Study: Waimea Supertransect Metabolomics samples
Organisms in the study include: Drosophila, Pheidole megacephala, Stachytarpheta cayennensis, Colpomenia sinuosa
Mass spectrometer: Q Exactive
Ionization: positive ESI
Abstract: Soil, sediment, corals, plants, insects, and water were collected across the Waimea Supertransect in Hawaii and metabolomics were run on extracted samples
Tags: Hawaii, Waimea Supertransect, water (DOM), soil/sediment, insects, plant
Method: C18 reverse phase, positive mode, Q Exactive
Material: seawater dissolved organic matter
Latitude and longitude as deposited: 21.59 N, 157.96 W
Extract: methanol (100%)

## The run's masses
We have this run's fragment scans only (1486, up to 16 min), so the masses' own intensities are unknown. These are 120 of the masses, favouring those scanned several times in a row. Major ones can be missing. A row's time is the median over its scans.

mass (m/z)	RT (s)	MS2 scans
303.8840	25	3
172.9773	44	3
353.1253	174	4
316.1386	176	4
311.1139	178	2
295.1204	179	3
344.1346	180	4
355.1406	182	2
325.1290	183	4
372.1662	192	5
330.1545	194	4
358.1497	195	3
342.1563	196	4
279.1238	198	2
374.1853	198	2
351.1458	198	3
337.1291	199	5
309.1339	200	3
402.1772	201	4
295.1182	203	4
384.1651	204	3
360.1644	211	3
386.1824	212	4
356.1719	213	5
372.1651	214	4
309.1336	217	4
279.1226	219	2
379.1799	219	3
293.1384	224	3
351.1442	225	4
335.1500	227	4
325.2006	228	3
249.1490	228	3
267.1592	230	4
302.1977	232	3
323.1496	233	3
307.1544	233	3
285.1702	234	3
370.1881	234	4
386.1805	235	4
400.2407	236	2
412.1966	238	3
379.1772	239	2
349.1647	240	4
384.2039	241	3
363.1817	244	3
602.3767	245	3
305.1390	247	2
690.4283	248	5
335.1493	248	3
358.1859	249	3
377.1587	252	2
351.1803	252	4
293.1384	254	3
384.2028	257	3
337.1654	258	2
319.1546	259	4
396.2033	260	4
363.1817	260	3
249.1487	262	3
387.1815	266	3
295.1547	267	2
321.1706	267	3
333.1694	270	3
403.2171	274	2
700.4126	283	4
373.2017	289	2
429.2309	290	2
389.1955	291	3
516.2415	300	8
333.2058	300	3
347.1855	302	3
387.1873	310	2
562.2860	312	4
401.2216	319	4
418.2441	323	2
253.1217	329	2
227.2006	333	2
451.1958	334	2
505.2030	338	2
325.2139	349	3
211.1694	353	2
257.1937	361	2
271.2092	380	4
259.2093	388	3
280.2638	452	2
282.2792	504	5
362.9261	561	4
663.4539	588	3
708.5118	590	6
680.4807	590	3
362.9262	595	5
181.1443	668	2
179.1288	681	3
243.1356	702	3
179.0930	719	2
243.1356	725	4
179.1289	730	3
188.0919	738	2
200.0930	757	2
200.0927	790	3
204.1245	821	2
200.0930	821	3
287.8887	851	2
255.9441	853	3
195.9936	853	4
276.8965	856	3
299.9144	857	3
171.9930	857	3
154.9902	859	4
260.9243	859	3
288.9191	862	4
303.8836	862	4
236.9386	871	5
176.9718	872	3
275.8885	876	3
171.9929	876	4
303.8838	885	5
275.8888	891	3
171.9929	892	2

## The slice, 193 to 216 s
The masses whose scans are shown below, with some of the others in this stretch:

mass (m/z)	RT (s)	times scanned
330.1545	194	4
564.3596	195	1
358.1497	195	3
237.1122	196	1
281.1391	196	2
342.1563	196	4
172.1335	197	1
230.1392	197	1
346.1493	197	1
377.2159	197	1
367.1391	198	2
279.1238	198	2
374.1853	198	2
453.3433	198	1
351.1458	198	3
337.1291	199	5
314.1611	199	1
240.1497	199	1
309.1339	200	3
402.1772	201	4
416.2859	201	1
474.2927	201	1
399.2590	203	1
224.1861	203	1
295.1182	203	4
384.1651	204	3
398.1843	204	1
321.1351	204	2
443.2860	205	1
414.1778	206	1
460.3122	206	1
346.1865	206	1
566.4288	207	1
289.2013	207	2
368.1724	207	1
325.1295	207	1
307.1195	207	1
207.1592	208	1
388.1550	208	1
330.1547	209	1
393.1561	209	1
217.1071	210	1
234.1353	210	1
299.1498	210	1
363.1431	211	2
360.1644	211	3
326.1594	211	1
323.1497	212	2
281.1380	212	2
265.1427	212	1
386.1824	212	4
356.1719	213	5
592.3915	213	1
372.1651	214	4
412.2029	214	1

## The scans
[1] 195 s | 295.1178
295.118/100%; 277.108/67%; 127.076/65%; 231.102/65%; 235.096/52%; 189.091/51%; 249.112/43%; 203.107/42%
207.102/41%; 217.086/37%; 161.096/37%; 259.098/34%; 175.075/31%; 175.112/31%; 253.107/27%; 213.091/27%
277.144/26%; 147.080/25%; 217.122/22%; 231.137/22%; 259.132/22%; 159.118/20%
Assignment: The ion is C15H19O6+. (p = 0.99).
Assigned peaks:
127.076 = C7H11O2+
147.080 = C10H11O+
159.118 = C12H15+
161.096 = C11H13O+
175.075 = C11H11O2+
175.112 = C12H15O+
189.091 = C12H13O2+
203.107 = C13H15O2+
207.102 = C12H15O3+
213.091 = C14H13O2+
217.086 = C13H13O3+
231.102 = C14H15O3+
235.096 = C13H15O4+
249.112 = C14H17O4+
253.107 = C13H17O5+
259.098 = C15H15O4+
277.108 = C15H17O5+
295.118 = C15H19O6+ (precursor)

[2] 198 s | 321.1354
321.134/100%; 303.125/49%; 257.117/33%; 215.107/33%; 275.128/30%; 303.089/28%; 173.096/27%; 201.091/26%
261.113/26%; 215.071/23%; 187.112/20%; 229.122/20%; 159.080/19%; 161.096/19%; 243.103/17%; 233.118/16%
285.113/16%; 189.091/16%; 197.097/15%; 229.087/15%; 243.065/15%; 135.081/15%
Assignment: C17H21O6+; most likely C17H20O6 as [M+H]+. No structure assigned. (p = 0.80).
Assigned peaks:
135.081 = C9H11O+
159.080 = C11H11O+
161.096 = C11H13O+
173.096 = C12H13O+
187.112 = C13H15O+
189.091 = C12H13O2+
197.097 = C14H13O+
201.091 = C13H13O2+
215.071 = C13H11O3+
215.107 = C14H15O2+
229.087 = C14H13O3+
233.118 = C14H17O3+
243.065 = C14H11O4+
243.103 = C15H15O3+
257.117 = C16H17O3+
261.113 = C15H17O4+
275.128 = C16H19O4+
285.113 = C17H17O4+
303.125 = C17H19O5+
321.134 = C17H21O6+ (precursor)

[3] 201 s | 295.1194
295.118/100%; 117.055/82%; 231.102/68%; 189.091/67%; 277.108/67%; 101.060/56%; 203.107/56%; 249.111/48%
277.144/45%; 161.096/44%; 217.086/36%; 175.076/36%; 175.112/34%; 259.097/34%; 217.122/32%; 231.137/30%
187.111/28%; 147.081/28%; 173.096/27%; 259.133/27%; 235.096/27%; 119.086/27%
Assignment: C15H19O6+; most likely C15H18O6 as [M+H]+. No structure assigned. (p = 0.89).
Chance of each structure for C15H18O6 [M+H]+:
Merrilactone A, CC12OC3C4(C)C(=O)OCC4(C)C4(CC1O)OC(=O)CC324 (0.10)
other (0.90)
Assigned peaks:
101.060 = C5H9O2+
117.055 = C5H9O3+
119.086 = C9H11+
147.081 = C10H11O+
161.096 = C11H13O+
173.096 = C12H13O+
175.076 = C11H11O2+
175.112 = C12H15O+
189.091 = C12H13O2+
203.107 = C13H15O2+
217.086 = C13H13O3+
217.122 = C14H17O2+
231.102 = C14H15O3+
259.097 = C15H15O4+
277.108 = C15H17O5+
295.118 = C15H19O6+ (precursor)

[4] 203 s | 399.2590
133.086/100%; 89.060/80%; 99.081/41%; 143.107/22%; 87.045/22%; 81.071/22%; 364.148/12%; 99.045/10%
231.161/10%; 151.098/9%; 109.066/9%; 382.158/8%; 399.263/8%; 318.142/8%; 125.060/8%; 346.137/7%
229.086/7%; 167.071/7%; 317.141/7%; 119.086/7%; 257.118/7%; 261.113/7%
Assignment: C18H39O9+; most likely C18H38O9 as [M+H]+. No structure assigned. (p = 0.90).
Assigned peaks:
81.071 = C6H9+
87.045 = C4H7O2+
89.060 = C4H9O2+
99.045 = C5H7O2+
99.081 = C6H11O+
109.066 = C7H9O+
119.086 = C9H11+
125.060 = C7H9O2+
133.086 = C6H13O3+
143.107 = C8H15O2+
151.098 = C6H15O4+
167.071 = C9H11O3+
399.263 = C18H39O9+ (precursor)

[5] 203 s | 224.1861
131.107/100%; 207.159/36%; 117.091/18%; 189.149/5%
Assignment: C10H26NO4+; most likely C10H22O4 as [M+NH4]+. No structure assigned. (p = 0.99). Class: Organooxygen compounds.
Chance of each structure for C10H22O4 [M+NH4]+:
COCC(C)OCC(C)OCC(C)O (0.08)
3-[3-(3-methoxypropoxy)propoxy]propan-1-ol, COCCCOCCCOCCCO (0.07)
1-[1-(2-methoxypropoxy)propan-2-yloxy]propan-2-ol, COC(C)COCC(C)OCC(C)O (0.07)
1-[2-(2-methoxypropoxy)propoxy]propan-2-ol, COC(C)COC(C)COCC(C)O (0.03)
other (0.75)
Assigned peaks:
117.091 = C6H13O2+
131.107 = C7H15O2+
189.149 = C10H21O3+
207.159 = C10H23O4+

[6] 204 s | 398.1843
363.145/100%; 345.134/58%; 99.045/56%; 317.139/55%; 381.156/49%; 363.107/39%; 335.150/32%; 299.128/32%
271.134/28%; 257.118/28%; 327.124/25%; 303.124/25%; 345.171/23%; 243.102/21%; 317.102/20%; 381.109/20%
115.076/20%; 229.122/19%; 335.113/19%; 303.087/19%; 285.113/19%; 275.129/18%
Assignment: Small ions: 115.076 C6H11O2+, 99.045 C5H7O2+.

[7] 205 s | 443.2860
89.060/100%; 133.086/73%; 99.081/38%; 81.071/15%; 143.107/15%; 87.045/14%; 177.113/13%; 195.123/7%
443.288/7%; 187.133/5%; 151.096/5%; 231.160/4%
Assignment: C20H43O10+; most likely C20H42O10 as [M+H]+. No structure assigned. (p = 0.97).
Chance of each structure for C20H42O10 [M+H]+:
CCC(CO)(COCCOCCOCCO)COCCOCCOCCOCCO (in silico) (0.08)
CCC(COCCOCCO)(COCCOCCO)COCCOCCOCCO (0.07)
CCC(O)COCCOCCOCCOCCOCCOCCOCCOCCO (0.04)
OCCOCCOCCOCCOCCCCC(O)COCCOCCOCCO (in silico) (0.03)
other (0.78)
Assigned peaks:
81.071 = C6H9+
87.045 = C4H7O2+
89.060 = C4H9O2+
99.081 = C6H11O+
133.086 = C6H13O3+
143.107 = C8H15O2+
151.096 = C6H15O4+
177.113 = C8H17O4+
187.133 = C10H19O3+
195.123 = C8H19O5+
231.160 = C12H23O4+
443.288 = C20H43O10+ (precursor)

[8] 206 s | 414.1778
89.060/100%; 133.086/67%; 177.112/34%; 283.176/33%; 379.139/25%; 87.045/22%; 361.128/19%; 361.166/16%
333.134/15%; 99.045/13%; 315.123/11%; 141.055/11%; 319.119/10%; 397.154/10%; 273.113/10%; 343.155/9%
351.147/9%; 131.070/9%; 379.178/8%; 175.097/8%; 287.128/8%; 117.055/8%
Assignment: C19H28NO9+; most likely C19H24O9 as [M+NH4]+. No structure assigned. (p = 0.90).
Assigned peaks:
87.045 = C4H7O2+
89.060 = C4H9O2+
99.045 = C5H7O2+
117.055 = C5H9O3+
131.070 = C6H11O3+
133.086 = C6H13O3+
141.055 = C7H9O3+
175.097 = C8H15O4+
177.112 = C8H17O4+
273.113 = C16H17O4+
287.128 = C17H19O4+
315.123 = C18H19O5+
319.119 = C17H19O6+
333.134 = C18H21O6+
351.147 = C18H23O7+
361.128 = C19H21O7+
379.139 = C19H23O8+

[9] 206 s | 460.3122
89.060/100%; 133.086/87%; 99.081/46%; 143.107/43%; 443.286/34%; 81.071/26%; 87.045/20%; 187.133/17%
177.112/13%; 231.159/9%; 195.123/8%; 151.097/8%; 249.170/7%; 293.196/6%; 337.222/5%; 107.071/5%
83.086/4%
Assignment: Comes out with scan 7, and the two masses fit one molecule, C20H42O10, as [M+H]+ there and [M+NH4]+ here. So this ion is probably C20H46NO10+.
Assigned peaks:
81.071 = C6H9+
83.086 = C6H11+
87.045 = C4H7O2+
89.060 = C4H9O2+
99.081 = C6H11O+
107.071 = C4H11O3+
133.086 = C6H13O3+
143.107 = C8H15O2+
151.097 = C6H15O4+
177.112 = C8H17O4+
187.133 = C10H19O3+
195.123 = C8H19O5+
231.159 = C12H23O4+
249.170 = C12H25O5+
443.286 = C20H43O10+

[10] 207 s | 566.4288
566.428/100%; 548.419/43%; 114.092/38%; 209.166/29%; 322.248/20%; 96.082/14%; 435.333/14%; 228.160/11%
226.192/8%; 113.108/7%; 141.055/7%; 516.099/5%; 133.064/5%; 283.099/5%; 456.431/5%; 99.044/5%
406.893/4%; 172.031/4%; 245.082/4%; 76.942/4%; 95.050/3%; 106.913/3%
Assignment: Tentatively O=C1CCCCCNC(=O)CCCCCNC(=O)CCCCCNC(=O)CCCCCNC(=O)CCCCCN1 (C30H55N5O5, [M+H]+). (p = 0.55).
Chance of each structure for C30H55N5O5 [M+H]+:
O=C1CCCCCNC(=O)CCCCCNC(=O)CCCCCNC(=O)CCCCCNC(=O)CCCCCN1 (0.55)
other (0.45)
Assigned peaks:
95.050 = C6H7O+
96.082 = C6H10N+
99.044 = C5H7O2+
113.108 = C6H13N2+
114.092 = C6H12NO+
141.055 = C7H9O3+
209.166 = C12H21N2O+
226.192 = C12H24N3O+
228.160 = C12H22NO3+
245.082 = C14H13O4+
435.333 = C24H43N4O3+
548.419 = C30H54N5O4+
566.428 = C30H56N5O5+ (precursor)

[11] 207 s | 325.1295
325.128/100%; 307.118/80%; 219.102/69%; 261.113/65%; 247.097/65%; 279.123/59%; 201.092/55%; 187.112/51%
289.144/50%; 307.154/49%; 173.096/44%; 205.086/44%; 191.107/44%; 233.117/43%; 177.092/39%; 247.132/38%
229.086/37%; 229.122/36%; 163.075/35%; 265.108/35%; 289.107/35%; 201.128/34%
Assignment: C16H21O7+; most likely C16H20O7 as [M+H]+. No structure assigned. (p = 0.85).
Assigned peaks:
163.075 = C10H11O2+
173.096 = C12H13O+
177.092 = C11H13O2+
187.112 = C13H15O+
191.107 = C12H15O2+
201.092 = C13H13O2+
201.128 = C14H17O+
205.086 = C12H13O3+
219.102 = C13H15O3+
229.086 = C14H13O3+
229.122 = C15H17O2+
247.097 = C14H15O4+
261.113 = C15H17O4+
265.108 = C14H17O5+
279.123 = C15H19O5+
289.107 = C16H17O5+
307.118 = C16H19O6+
325.128 = C16H21O7+ (precursor)

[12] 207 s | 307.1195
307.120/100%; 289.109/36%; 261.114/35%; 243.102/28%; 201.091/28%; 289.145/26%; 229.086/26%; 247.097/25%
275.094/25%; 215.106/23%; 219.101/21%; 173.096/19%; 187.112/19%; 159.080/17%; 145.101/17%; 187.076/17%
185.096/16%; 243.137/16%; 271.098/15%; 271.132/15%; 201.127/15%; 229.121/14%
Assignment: Appears at about the same time as scan 11, and the two masses fit one molecule, C16H20O7, as [M+H]+ there and [M+H-H2O]+ here. Without that clue: Ion formula probably C17H15N4O2+.

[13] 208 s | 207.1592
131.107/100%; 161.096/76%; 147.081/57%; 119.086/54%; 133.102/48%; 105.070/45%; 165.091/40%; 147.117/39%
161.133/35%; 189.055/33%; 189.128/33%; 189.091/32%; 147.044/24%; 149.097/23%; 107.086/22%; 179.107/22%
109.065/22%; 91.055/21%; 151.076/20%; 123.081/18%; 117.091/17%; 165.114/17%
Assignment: C10H23O4+; most likely C10H22O4 as [M+H]+. No structure assigned.

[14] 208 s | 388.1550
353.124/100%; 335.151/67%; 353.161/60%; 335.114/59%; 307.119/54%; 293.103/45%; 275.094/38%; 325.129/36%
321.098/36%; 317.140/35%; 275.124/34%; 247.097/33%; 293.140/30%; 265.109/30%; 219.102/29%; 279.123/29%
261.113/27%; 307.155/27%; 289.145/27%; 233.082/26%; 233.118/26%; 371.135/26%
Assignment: No annotation.

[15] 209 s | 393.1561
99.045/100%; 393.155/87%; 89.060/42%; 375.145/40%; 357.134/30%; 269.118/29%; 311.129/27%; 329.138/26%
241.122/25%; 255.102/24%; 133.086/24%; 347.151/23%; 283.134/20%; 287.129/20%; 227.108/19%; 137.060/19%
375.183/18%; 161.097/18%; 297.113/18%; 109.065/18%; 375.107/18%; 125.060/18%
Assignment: C20H25O8+; most likely C20H24O8 as [M+H]+. No structure assigned. A better scan would help confirm this. (p = 0.76).
Assigned peaks:
89.060 = C4H9O2+
99.045 = C5H7O2+
109.065 = C7H9O+
125.060 = C7H9O2+
133.086 = C6H13O3+
137.060 = C8H9O2+
161.097 = C11H13O+
227.108 = C15H15O2+
241.122 = C16H17O2+
255.102 = C16H15O3+
269.118 = C17H17O3+
283.134 = C18H19O3+
287.129 = C17H19O4+
297.113 = C18H17O4+
311.129 = C19H19O4+
329.138 = C19H21O5+
347.151 = C19H23O6+
357.134 = C20H21O6+
375.145 = C20H23O7+
393.155 = C20H25O8+ (precursor)

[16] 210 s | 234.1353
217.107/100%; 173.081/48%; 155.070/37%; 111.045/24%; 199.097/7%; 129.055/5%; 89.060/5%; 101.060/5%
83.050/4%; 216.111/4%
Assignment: Small ions: 129.055 C6H9O3+, 89.060 C4H9O2+.

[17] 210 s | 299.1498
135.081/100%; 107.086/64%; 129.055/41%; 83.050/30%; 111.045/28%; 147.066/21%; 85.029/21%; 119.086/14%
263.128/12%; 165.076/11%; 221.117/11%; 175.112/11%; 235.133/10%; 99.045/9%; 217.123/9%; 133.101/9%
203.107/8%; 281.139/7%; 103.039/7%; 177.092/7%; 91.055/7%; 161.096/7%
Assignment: C15H23O6+; most likely C15H22O6 as [M+H]+. No structure assigned. (p = 0.82).
Assigned peaks:
83.050 = C5H7O+
85.029 = C4H5O2+
91.055 = C7H7+
99.045 = C5H7O2+
103.039 = C4H7O3+
107.086 = C8H11+
111.045 = C6H7O2+
119.086 = C9H11+
129.055 = C6H9O3+
133.101 = C10H13+
135.081 = C9H11O+
147.066 = C6H11O4+
161.096 = C11H13O+
165.076 = C6H13O5+
175.112 = C12H15O+
177.092 = C11H13O2+
203.107 = C13H15O2+
217.123 = C14H17O2+
221.117 = C13H17O3+
235.133 = C14H19O3+
263.128 = C15H19O4+
281.139 = C15H21O5+

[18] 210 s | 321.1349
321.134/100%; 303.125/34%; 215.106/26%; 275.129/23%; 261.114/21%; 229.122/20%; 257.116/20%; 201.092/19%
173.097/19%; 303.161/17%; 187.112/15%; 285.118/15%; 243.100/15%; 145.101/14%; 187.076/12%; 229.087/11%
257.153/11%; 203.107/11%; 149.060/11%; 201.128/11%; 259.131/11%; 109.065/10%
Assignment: C17H21O6+; most likely C17H20O6 as [M+H]+. No structure assigned. (p = 0.79).
Assigned peaks:
109.065 = C7H9O+
145.101 = C11H13+
149.060 = C9H9O2+
173.097 = C12H13O+
187.076 = C12H11O2+
187.112 = C13H15O+
201.092 = C13H13O2+
201.128 = C14H17O+
203.107 = C13H15O2+
229.087 = C14H13O3+
229.122 = C15H17O2+
261.114 = C15H17O4+
275.129 = C16H19O4+
303.125 = C17H19O5+
321.134 = C17H21O6+ (precursor)

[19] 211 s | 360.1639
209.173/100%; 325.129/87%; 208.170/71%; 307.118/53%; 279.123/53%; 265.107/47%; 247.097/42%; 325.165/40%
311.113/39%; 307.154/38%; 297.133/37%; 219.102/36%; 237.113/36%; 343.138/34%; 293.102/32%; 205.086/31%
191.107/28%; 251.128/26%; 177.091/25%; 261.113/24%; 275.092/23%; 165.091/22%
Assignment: The ion is C16H26NO8+. (p = 0.98).
Assigned peaks:
177.091 = C11H13O2+
191.107 = C12H15O2+
208.170 = C13H22NO+
219.102 = C13H15O3+
237.113 = C13H17O4+
247.097 = C14H15O4+
251.128 = C14H19O4+
261.113 = C15H17O4+
265.107 = C14H17O5+
275.092 = C15H15O5+
279.123 = C15H19O5+
293.102 = C15H17O6+
297.133 = C15H21O6+
307.118 = C16H19O6+
311.113 = C15H19O7+
325.129 = C16H21O7+

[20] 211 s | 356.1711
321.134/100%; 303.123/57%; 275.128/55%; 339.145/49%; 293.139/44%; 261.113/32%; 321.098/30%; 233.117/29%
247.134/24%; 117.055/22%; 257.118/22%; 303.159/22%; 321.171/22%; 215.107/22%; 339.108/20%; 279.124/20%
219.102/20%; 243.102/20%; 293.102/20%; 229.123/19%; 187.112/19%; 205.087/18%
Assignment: Likely calcium adduct ion: CaC13H32O8+. (p = 0.91)

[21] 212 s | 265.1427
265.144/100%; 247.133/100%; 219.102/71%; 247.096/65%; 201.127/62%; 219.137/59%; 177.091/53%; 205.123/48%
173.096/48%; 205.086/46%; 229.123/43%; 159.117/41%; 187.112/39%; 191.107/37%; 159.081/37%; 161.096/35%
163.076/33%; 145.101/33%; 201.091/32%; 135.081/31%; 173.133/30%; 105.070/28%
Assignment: C15H21O4+; most likely C15H20O4 as [M+H]+. No structure assigned. (p = 0.85).
Chance of each structure:
artemisinin, CC1CCC2C(C)C(=O)OC3OC4(C)CCC1C32OO4 as [M+H-H2O]+ (0.13)
Michelenolide, C=C1C(=O)OC2C1CCC1(C)OC1CCC1(C)OC21 as [M+H]+ (0.06)
11,13-Dehydroeriolin, C=C1C(=O)OC2CC3(C)OC3CCC3(C)OC3CC12 as [M+H]+ (0.05)
other (0.76)
Assigned peaks:
105.070 = C8H9+
135.081 = C9H11O+
145.101 = C11H13+
159.081 = C11H11O+
159.117 = C12H15+
161.096 = C11H13O+
163.076 = C10H11O2+
173.096 = C12H13O+
173.133 = C13H17+
177.091 = C11H13O2+
187.112 = C13H15O+
191.107 = C12H15O2+
201.091 = C13H13O2+
201.127 = C14H17O+
205.086 = C12H13O3+
205.123 = C13H17O2+
219.102 = C13H15O3+
229.123 = C15H17O2+
247.133 = C15H19O3+
265.144 = C15H21O4+ (precursor)

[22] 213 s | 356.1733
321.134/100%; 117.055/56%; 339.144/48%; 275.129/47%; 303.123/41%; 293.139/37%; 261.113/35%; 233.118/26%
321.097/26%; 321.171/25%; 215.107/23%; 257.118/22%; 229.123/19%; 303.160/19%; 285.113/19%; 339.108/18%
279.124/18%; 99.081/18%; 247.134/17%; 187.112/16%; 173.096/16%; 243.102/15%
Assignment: Likely calcium adduct ion: CaC13H32O8+. A better scan would help confirm this. (p = 0.89)

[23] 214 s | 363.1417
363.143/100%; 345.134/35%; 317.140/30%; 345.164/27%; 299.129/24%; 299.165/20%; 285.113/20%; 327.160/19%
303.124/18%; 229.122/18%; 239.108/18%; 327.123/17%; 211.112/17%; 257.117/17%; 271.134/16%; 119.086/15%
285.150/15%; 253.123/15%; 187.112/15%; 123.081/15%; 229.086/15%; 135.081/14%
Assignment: Ion formula probably C19H23O7+. A better scan would help confirm this. (p = 0.67).
Chance of each structure for C19H22O7 [M+H]+:
Nagilactone C, CC(C)c1oc(=O)cc2c1C(O)C1OC(=O)C3(C)C(O)C4OC4C2(C)C13 (0.09)
CC(CO)C1OC(=O)C=C2C3(C)CC4OC4C4(C)C(=O)OC(C34)C3OC213 (0.03)
other (0.88)
Assigned peaks:
119.086 = C9H11+
123.081 = C8H11O+
135.081 = C9H11O+
187.112 = C13H15O+
211.112 = C15H15O+
229.086 = C14H13O3+
229.122 = C15H17O2+
239.108 = C16H15O2+
253.123 = C17H17O2+
257.117 = C16H17O3+
271.134 = C17H19O3+
285.113 = C17H17O4+
285.150 = C18H21O3+
299.129 = C18H19O4+
303.124 = C17H19O5+
317.140 = C18H21O5+
327.123 = C19H19O5+
345.134 = C19H21O6+
363.143 = C19H23O7+ (precursor)

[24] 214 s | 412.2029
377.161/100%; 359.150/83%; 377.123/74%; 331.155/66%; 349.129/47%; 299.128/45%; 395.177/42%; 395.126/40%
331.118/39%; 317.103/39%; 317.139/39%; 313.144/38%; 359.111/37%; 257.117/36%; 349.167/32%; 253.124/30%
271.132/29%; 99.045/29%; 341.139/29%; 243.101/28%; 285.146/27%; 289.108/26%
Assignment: Mass differences fit NH3 to 395.177. Small ions: 99.045 C5H7O2+.

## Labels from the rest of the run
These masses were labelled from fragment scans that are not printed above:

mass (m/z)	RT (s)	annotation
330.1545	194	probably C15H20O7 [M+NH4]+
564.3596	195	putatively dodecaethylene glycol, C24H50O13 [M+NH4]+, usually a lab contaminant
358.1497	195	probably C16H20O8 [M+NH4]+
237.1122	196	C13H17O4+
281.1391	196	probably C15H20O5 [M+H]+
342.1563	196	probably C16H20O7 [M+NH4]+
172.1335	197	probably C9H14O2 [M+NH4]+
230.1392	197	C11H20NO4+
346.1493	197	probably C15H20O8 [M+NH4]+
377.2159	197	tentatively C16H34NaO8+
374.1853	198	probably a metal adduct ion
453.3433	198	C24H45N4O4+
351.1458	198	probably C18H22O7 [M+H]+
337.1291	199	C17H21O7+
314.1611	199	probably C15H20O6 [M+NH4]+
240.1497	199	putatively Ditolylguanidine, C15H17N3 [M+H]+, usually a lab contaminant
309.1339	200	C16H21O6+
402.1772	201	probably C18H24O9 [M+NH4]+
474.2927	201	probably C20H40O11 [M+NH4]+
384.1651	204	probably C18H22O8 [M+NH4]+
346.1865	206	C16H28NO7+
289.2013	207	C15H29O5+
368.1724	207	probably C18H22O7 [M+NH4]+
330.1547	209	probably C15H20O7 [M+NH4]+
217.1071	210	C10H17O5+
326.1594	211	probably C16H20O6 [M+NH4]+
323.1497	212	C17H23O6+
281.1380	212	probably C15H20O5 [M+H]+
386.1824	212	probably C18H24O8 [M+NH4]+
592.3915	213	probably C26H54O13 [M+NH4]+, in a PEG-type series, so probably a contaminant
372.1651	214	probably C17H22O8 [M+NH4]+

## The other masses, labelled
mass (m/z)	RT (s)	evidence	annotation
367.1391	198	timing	probably [M+H-H2O]+ of the molecule that gives 402.1772 (C18H24O9)
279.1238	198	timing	probably [M+H-H2O]+ of the molecule that gives 314.1611 (C15H20O6)
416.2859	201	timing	probably [M+NH4]+ of the molecule that gives 399.2590 (C18H38O9), in a PEG-type series, so probably a contaminant
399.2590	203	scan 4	probably C18H38O9 [M+H]+, in a PEG-type series, so probably a contaminant
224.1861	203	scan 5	probably C10H22O4 [M+NH4]+
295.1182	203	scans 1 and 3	probably C15H18O6 [M+H]+
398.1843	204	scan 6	unlabelled
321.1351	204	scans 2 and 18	probably C17H20O6 [M+H]+
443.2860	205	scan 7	probably C20H42O10 [M+H]+, in a PEG-type series, so probably a contaminant
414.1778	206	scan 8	probably C19H24O9 [M+NH4]+
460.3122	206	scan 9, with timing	probably [M+NH4]+ of the molecule that gives 443.2860 (C20H42O10), in a PEG-type series, so probably a contaminant
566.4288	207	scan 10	tentatively O=C1CCCCCNC(=O)CCCCCNC(=O)CCCCCNC(=O)CCCCCNC(=O)CCCCCN1, C30H55N5O5 [M+H]+, usually a lab contaminant
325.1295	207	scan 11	probably C16H20O7 [M+H]+
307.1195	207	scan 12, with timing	tentatively C17H15N4O2+, though it may just be [M+H-H2O]+ of the molecule that gives 325.1295 (C16H20O7)
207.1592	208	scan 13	probably C10H22O4 [M+H]+
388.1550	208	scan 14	unlabelled
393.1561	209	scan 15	probably C20H24O8 [M+H]+
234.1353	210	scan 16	unlabelled
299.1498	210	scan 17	probably C15H22O6 [M+H]+
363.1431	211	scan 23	tentatively C19H23O7+
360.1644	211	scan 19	C16H26NO8+
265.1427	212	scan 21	probably C15H20O4 [M+H]+
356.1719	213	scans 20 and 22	probably a calcium adduct ion
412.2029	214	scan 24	unlabelled

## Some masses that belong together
- At 199 s, 2 masses probably come from one molecule, C15H20O6: 314.1611 [M+NH4]+ and 279.1238 [M+H-H2O]+.
- At 201 s, 2 masses probably come from one molecule, C18H24O9: 402.1772 [M+NH4]+ and 367.1391 [M+H-H2O]+.
- At 203 s, 2 masses probably come from one molecule, C18H38O9, in a PEG-type series, so probably a contaminant: 399.2590 [M+H]+ and 416.2859 [M+NH4]+.
- At 205 s, 2 masses probably come from one molecule, C20H42O10, in a PEG-type series, so probably a contaminant: 443.2860 [M+H]+ and 460.3122 [M+NH4]+.